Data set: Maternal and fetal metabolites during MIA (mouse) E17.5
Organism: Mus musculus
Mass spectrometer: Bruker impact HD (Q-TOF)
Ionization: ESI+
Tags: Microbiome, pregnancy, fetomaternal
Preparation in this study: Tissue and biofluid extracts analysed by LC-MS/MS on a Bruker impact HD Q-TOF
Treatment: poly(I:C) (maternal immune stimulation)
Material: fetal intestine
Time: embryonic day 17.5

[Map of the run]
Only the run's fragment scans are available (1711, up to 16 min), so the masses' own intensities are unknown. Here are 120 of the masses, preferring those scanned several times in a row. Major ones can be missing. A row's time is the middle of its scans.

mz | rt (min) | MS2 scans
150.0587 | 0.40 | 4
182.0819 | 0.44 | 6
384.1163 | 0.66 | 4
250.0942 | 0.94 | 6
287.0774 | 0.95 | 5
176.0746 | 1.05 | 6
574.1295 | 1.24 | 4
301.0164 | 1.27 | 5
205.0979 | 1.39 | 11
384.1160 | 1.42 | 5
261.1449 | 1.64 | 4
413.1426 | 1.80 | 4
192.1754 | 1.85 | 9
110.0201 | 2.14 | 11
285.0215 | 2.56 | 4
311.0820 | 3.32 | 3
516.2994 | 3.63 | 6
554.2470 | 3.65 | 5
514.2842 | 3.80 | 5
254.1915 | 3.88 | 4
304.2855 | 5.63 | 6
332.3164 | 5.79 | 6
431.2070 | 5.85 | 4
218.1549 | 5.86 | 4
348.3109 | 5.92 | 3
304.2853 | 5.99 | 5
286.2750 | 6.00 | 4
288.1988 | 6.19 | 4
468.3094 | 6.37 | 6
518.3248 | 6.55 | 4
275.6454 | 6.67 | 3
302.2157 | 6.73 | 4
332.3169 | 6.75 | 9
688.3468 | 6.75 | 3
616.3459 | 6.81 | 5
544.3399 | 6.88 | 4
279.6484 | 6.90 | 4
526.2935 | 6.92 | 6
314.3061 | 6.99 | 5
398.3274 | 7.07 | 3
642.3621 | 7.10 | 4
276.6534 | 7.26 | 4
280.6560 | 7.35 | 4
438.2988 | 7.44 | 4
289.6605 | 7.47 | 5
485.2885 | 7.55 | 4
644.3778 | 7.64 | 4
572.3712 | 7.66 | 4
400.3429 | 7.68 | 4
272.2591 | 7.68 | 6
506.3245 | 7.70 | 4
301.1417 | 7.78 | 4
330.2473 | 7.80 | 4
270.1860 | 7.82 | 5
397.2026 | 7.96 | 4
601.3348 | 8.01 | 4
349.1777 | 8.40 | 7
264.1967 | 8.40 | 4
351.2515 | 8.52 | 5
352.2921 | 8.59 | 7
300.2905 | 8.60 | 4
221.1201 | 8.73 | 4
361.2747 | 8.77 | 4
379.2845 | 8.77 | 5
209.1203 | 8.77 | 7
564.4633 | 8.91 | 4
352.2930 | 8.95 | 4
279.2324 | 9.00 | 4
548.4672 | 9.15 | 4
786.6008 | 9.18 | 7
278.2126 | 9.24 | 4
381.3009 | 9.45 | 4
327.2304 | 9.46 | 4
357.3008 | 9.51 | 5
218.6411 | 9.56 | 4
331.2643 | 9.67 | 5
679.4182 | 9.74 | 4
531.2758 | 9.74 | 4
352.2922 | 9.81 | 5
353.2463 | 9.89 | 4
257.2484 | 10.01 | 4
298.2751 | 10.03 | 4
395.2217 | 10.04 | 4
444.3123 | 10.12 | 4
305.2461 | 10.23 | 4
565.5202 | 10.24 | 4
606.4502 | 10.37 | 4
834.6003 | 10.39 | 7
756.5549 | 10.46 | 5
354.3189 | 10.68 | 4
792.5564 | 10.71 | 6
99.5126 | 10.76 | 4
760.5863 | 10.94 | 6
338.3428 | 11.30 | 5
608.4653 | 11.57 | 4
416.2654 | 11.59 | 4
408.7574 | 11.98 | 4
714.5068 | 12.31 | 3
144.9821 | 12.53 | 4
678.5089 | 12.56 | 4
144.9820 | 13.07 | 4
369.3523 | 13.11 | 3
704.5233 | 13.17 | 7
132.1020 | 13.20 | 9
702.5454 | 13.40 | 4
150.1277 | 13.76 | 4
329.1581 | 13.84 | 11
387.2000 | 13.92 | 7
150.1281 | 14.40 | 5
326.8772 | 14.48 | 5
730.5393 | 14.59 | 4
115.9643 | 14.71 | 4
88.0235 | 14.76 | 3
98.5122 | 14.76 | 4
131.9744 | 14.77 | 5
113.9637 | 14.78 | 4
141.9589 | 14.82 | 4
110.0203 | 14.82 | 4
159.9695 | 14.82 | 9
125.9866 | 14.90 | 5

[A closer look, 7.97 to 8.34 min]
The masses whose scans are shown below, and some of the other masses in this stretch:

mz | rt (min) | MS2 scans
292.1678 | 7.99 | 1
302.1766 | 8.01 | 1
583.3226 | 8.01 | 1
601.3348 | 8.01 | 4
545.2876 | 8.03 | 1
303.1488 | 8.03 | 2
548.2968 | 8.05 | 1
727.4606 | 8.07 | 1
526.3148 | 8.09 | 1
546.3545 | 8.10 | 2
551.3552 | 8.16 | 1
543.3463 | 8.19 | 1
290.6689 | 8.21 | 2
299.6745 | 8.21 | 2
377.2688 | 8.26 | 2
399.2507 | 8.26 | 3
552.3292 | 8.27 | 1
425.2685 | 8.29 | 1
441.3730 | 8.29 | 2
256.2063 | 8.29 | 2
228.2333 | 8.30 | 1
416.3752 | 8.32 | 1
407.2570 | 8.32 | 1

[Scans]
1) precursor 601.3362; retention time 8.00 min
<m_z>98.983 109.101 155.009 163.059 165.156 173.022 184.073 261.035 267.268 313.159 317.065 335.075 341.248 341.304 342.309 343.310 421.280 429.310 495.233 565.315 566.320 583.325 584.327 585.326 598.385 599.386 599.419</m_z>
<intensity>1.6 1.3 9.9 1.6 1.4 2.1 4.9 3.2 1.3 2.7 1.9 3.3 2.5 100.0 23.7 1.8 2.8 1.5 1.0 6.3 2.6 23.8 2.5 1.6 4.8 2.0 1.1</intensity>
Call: Lipid LPI 18:0 (C27H53O12P, [M+H]+); chains and positions are not fixed.
Assigned peaks:
- 583.325 C27H52O11P+ (loss of H2O)
- 565.315 C27H50O10P+ (loss of 2 H2O)
- 341.304 C21H41O3+

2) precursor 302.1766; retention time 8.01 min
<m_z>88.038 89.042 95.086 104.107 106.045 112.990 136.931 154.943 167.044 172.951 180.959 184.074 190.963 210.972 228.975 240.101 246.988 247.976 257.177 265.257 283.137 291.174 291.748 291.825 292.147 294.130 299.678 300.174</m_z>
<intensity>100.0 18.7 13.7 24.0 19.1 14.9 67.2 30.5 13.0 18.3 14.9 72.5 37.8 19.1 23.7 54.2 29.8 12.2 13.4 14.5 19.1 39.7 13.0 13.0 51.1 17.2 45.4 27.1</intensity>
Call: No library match. Formula: undetermined. Fragments with one fitting formula: 104.107 C5H14NO+, 95.086 C7H11+, 88.038 C3H6NO2+. Possible markers: 104.107 (choline).

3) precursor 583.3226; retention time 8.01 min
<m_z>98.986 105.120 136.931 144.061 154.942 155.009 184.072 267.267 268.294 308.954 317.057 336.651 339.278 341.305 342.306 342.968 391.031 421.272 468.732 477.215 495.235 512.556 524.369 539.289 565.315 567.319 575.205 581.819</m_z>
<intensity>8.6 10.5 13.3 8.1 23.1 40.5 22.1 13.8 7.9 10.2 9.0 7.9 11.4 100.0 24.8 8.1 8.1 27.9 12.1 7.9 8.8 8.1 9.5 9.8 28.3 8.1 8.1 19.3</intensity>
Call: Comes out with scan 1, and together they fit one molecule, C27H53O12P, as [M+H]+ there and [M+H-H2O]+ here. Without that clue: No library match. Candidate ion formulas, none certain: C29H47N2O10+ 0.56. If C29H47N2O10+: assigned ions: 565.315 C29H45N2O9+, 539.289 C28H43O10+, 495.235 C24H35N2O9+, 341.305 C21H41O3+, 267.267 C18H35O+, 155.009 C5H3N2O4+. Precursor loses C6H10O5 to 421.272.

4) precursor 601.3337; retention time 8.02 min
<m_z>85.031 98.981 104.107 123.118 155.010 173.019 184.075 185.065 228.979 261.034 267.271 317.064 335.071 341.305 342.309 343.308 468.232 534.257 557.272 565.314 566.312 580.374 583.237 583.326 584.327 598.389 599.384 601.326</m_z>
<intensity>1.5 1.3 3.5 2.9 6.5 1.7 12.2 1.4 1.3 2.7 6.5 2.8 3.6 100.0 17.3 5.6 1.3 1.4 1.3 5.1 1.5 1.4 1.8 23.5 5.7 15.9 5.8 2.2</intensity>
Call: Probably LPI 18:0, C27H53O12P, as [M+H]+. A better scan would help confirm this.
Assigned peaks:
- 583.326 C27H52O11P+ (loss of H2O)
- 565.314 C27H50O10P+ (loss of 2 H2O)
- 341.305 C21H41O3+
- 155.010 C3H8O5P+

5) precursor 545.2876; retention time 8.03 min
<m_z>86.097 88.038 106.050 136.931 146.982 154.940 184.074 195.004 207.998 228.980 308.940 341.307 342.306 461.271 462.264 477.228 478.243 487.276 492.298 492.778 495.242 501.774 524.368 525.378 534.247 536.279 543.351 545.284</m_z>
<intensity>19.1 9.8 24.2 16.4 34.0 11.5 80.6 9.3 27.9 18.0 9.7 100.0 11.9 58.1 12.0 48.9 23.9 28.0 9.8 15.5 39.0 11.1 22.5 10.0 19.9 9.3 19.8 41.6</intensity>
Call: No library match. Formula: undetermined. Fragments with one fitting formula: 106.050 C3H8NO3+, 86.097 C5H12N+.

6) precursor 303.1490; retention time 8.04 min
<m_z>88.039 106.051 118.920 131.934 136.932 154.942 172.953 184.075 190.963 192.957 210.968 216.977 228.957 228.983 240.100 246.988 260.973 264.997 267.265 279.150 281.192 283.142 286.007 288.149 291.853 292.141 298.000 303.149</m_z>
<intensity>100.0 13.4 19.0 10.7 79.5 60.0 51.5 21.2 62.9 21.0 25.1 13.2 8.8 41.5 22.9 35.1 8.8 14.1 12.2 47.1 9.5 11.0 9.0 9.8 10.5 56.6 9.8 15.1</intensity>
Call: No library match. Formula: undetermined. Precursor loses HF to 283.142. Fragments with one fitting formula: 106.051 C3H8NO3+, 88.039 C3H6NO2+.

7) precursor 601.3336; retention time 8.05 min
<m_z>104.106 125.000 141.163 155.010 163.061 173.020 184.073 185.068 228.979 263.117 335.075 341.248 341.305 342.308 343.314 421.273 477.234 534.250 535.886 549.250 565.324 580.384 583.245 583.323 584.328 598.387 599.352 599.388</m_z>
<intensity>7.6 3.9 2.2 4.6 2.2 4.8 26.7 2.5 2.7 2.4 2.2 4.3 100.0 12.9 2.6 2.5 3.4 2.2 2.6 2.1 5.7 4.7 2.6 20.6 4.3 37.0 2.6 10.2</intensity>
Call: Tentatively the lipid LPI 18:0 (C27H53O12P, [M+H]+).
Assigned peaks:
- 583.323 C27H52O11P+ (loss of H2O)
- 341.305 C21H41O3+
- 155.010 C3H8O5P+

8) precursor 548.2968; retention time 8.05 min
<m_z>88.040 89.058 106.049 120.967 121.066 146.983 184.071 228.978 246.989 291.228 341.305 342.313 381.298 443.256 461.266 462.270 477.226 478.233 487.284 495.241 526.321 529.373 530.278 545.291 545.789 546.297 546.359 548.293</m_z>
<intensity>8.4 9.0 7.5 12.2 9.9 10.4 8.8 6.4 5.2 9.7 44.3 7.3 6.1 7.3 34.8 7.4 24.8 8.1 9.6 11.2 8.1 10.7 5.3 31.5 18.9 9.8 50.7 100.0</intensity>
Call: Ion formula C24H48NNaO9P+; adduct and structure open.

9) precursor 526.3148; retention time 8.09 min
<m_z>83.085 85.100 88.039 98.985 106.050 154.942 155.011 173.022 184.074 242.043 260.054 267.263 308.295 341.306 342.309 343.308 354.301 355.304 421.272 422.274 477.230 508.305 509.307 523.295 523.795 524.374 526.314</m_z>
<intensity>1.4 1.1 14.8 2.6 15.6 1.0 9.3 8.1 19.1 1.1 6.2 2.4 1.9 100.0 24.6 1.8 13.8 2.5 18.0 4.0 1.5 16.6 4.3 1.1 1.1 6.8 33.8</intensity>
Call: Ion formula C24H49NO9P+; adduct and structure open. Class: Glycerophospholipids.
Assigned peaks:
- 526.314 C24H49NO9P+ (precursor)
- 508.305 C24H47NO8P+ (loss of H2O)
- 421.272 C21H42O6P+ (loss of C3H7NO3)
- 354.301 C21H40NO3+ (loss of C3H9O6P)
- 341.306 C21H41O3+ (loss of C3H8NO6P)
- 260.054 C6H15NO8P+
- 184.074 C5H15NO4P+
- 173.022 C3H10O6P+
- 155.011 C3H8O5P+
- 106.050 C3H8NO3+
- 88.039 C3H6NO2+

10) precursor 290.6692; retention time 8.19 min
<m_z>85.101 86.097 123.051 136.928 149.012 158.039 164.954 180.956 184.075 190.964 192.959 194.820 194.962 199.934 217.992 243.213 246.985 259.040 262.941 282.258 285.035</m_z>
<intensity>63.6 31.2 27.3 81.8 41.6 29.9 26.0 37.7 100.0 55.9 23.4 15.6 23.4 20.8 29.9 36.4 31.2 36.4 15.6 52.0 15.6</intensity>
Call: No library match. Formula: undetermined. Fragments with one fitting formula: 86.097 C5H12N+, 85.101 C6H13+.

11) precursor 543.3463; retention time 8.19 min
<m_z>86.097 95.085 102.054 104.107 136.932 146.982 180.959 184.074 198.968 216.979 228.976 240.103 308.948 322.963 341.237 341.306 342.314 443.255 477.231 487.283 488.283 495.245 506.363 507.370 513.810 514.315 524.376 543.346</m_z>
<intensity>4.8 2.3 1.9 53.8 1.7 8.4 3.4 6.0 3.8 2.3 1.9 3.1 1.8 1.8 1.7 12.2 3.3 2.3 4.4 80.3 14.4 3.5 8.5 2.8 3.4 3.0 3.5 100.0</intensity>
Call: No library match. Formula: undetermined. Precursor loses C4H8 to 487.283. Fragments with one fitting formula: 104.107 C5H14NO+, 86.097 C5H12N+. Possible markers: 104.107 (choline).

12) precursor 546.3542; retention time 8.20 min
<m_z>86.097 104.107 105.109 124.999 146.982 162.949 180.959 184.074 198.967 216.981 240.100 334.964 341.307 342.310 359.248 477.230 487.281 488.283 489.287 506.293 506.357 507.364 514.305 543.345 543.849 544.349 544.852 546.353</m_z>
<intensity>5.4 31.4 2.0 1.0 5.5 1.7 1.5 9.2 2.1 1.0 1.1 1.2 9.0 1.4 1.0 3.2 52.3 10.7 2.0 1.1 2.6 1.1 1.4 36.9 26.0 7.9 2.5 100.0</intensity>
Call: Probably LPC 18:0, C26H54NO7P, as [M+Na]+.
Assigned peaks:
- 546.353 C26H54NNaO7P+ (precursor)
- 487.281 C23H45NaO7P+ (loss of C3H9N)
- 341.307 C21H41O3+
- 146.982 C2H5NaO4P+
- 104.107 C5H14NO+
- 86.097 C5H12N+

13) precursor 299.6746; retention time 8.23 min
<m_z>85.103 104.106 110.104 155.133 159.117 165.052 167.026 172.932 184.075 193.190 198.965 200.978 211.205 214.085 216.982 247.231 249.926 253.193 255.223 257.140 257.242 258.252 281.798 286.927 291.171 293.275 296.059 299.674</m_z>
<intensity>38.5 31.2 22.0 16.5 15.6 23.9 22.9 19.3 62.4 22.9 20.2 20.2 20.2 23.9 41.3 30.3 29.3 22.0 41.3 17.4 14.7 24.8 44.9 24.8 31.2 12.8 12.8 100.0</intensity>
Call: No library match. Formula: undetermined.

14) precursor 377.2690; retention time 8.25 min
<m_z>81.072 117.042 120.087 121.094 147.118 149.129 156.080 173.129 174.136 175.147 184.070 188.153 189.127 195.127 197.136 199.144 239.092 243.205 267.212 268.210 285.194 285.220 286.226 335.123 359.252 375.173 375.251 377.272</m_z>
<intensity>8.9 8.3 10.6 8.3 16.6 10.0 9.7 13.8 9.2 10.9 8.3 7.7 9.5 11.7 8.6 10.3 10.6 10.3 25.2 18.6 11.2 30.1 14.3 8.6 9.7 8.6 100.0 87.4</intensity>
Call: Tentative composition C23H37O4+.

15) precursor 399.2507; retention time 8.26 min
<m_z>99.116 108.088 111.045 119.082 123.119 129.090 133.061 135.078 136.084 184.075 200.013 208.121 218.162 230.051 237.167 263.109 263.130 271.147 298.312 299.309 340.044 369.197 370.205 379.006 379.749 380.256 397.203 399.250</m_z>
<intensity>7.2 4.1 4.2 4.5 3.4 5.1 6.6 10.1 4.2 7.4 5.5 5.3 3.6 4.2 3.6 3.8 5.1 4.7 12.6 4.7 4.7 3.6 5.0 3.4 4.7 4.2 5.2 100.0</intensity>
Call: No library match. Formula: undetermined. Fragments with one fitting formula: 119.082 C4H11N2O2+, 111.045 C6H7O2+, 99.116 C7H15+.

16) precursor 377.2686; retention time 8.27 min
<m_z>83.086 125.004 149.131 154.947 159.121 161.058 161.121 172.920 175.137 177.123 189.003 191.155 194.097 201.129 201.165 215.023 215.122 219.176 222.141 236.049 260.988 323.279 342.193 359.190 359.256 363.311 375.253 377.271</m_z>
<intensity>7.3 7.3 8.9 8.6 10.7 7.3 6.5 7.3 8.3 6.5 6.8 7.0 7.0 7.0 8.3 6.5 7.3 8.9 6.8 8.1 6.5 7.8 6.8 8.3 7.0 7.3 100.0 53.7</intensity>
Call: Tentative composition C23H37O4+.

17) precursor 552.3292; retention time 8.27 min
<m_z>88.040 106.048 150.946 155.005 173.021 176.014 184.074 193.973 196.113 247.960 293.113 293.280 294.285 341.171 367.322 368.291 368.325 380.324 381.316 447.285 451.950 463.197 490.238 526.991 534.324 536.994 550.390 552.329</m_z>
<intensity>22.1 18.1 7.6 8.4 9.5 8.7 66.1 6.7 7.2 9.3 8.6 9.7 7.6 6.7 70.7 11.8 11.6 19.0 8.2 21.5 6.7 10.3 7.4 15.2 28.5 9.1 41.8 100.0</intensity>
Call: Tentatively the lipid LPS 20:1 (C26H50NO9P, [M+H]+).

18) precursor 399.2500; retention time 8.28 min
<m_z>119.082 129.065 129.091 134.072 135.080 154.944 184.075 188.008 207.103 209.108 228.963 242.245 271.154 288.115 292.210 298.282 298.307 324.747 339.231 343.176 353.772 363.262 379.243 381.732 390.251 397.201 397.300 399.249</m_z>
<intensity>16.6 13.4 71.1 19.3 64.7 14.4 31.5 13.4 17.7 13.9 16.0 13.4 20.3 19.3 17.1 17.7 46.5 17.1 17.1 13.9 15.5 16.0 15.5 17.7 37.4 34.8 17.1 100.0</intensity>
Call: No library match. Formula: undetermined. Precursor loses HF to 379.243. Fragments with one fitting formula: 119.082 C4H11N2O2+.

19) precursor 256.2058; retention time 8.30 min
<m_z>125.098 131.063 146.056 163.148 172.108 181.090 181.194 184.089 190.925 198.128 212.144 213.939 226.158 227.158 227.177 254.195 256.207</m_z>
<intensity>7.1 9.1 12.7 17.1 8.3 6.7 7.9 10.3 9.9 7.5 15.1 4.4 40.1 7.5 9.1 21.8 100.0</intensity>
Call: Tentative composition C18H26N+.

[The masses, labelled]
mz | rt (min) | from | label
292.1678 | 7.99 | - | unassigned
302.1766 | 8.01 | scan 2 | unassigned
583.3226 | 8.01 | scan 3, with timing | probably [M+H-H2O]+ of the molecule that gives 601.3348 (LPI 18:0)
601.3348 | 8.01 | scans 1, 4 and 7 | LPI 18:0, C27H53O12P [M+H]+
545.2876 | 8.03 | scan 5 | unassigned
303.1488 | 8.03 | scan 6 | unassigned
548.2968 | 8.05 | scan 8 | probably C24H48NNaO9P+
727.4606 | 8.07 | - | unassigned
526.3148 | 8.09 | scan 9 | C24H49NO9P+
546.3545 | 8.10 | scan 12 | likely LPC 18:0, C26H54NO7P [M+Na]+
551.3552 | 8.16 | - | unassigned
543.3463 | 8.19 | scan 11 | unassigned
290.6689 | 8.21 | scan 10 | unassigned
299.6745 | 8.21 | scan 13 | unassigned
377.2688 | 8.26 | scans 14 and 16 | tentatively C23H37O4+
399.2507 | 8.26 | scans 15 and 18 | unassigned
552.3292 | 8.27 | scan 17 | tentatively LPS 20:1, C26H50NO9P [M+H]+
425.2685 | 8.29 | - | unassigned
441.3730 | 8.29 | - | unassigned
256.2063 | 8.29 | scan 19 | tentatively C18H26N+
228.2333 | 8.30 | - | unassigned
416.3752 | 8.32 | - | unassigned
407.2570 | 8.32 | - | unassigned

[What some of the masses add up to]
- At 8.01 min, 2 masses probably come from one molecule, LPI 18:0 (C27H53O12P): 601.3348 [M+H]+ and 583.3226 [M+H-H2O]+.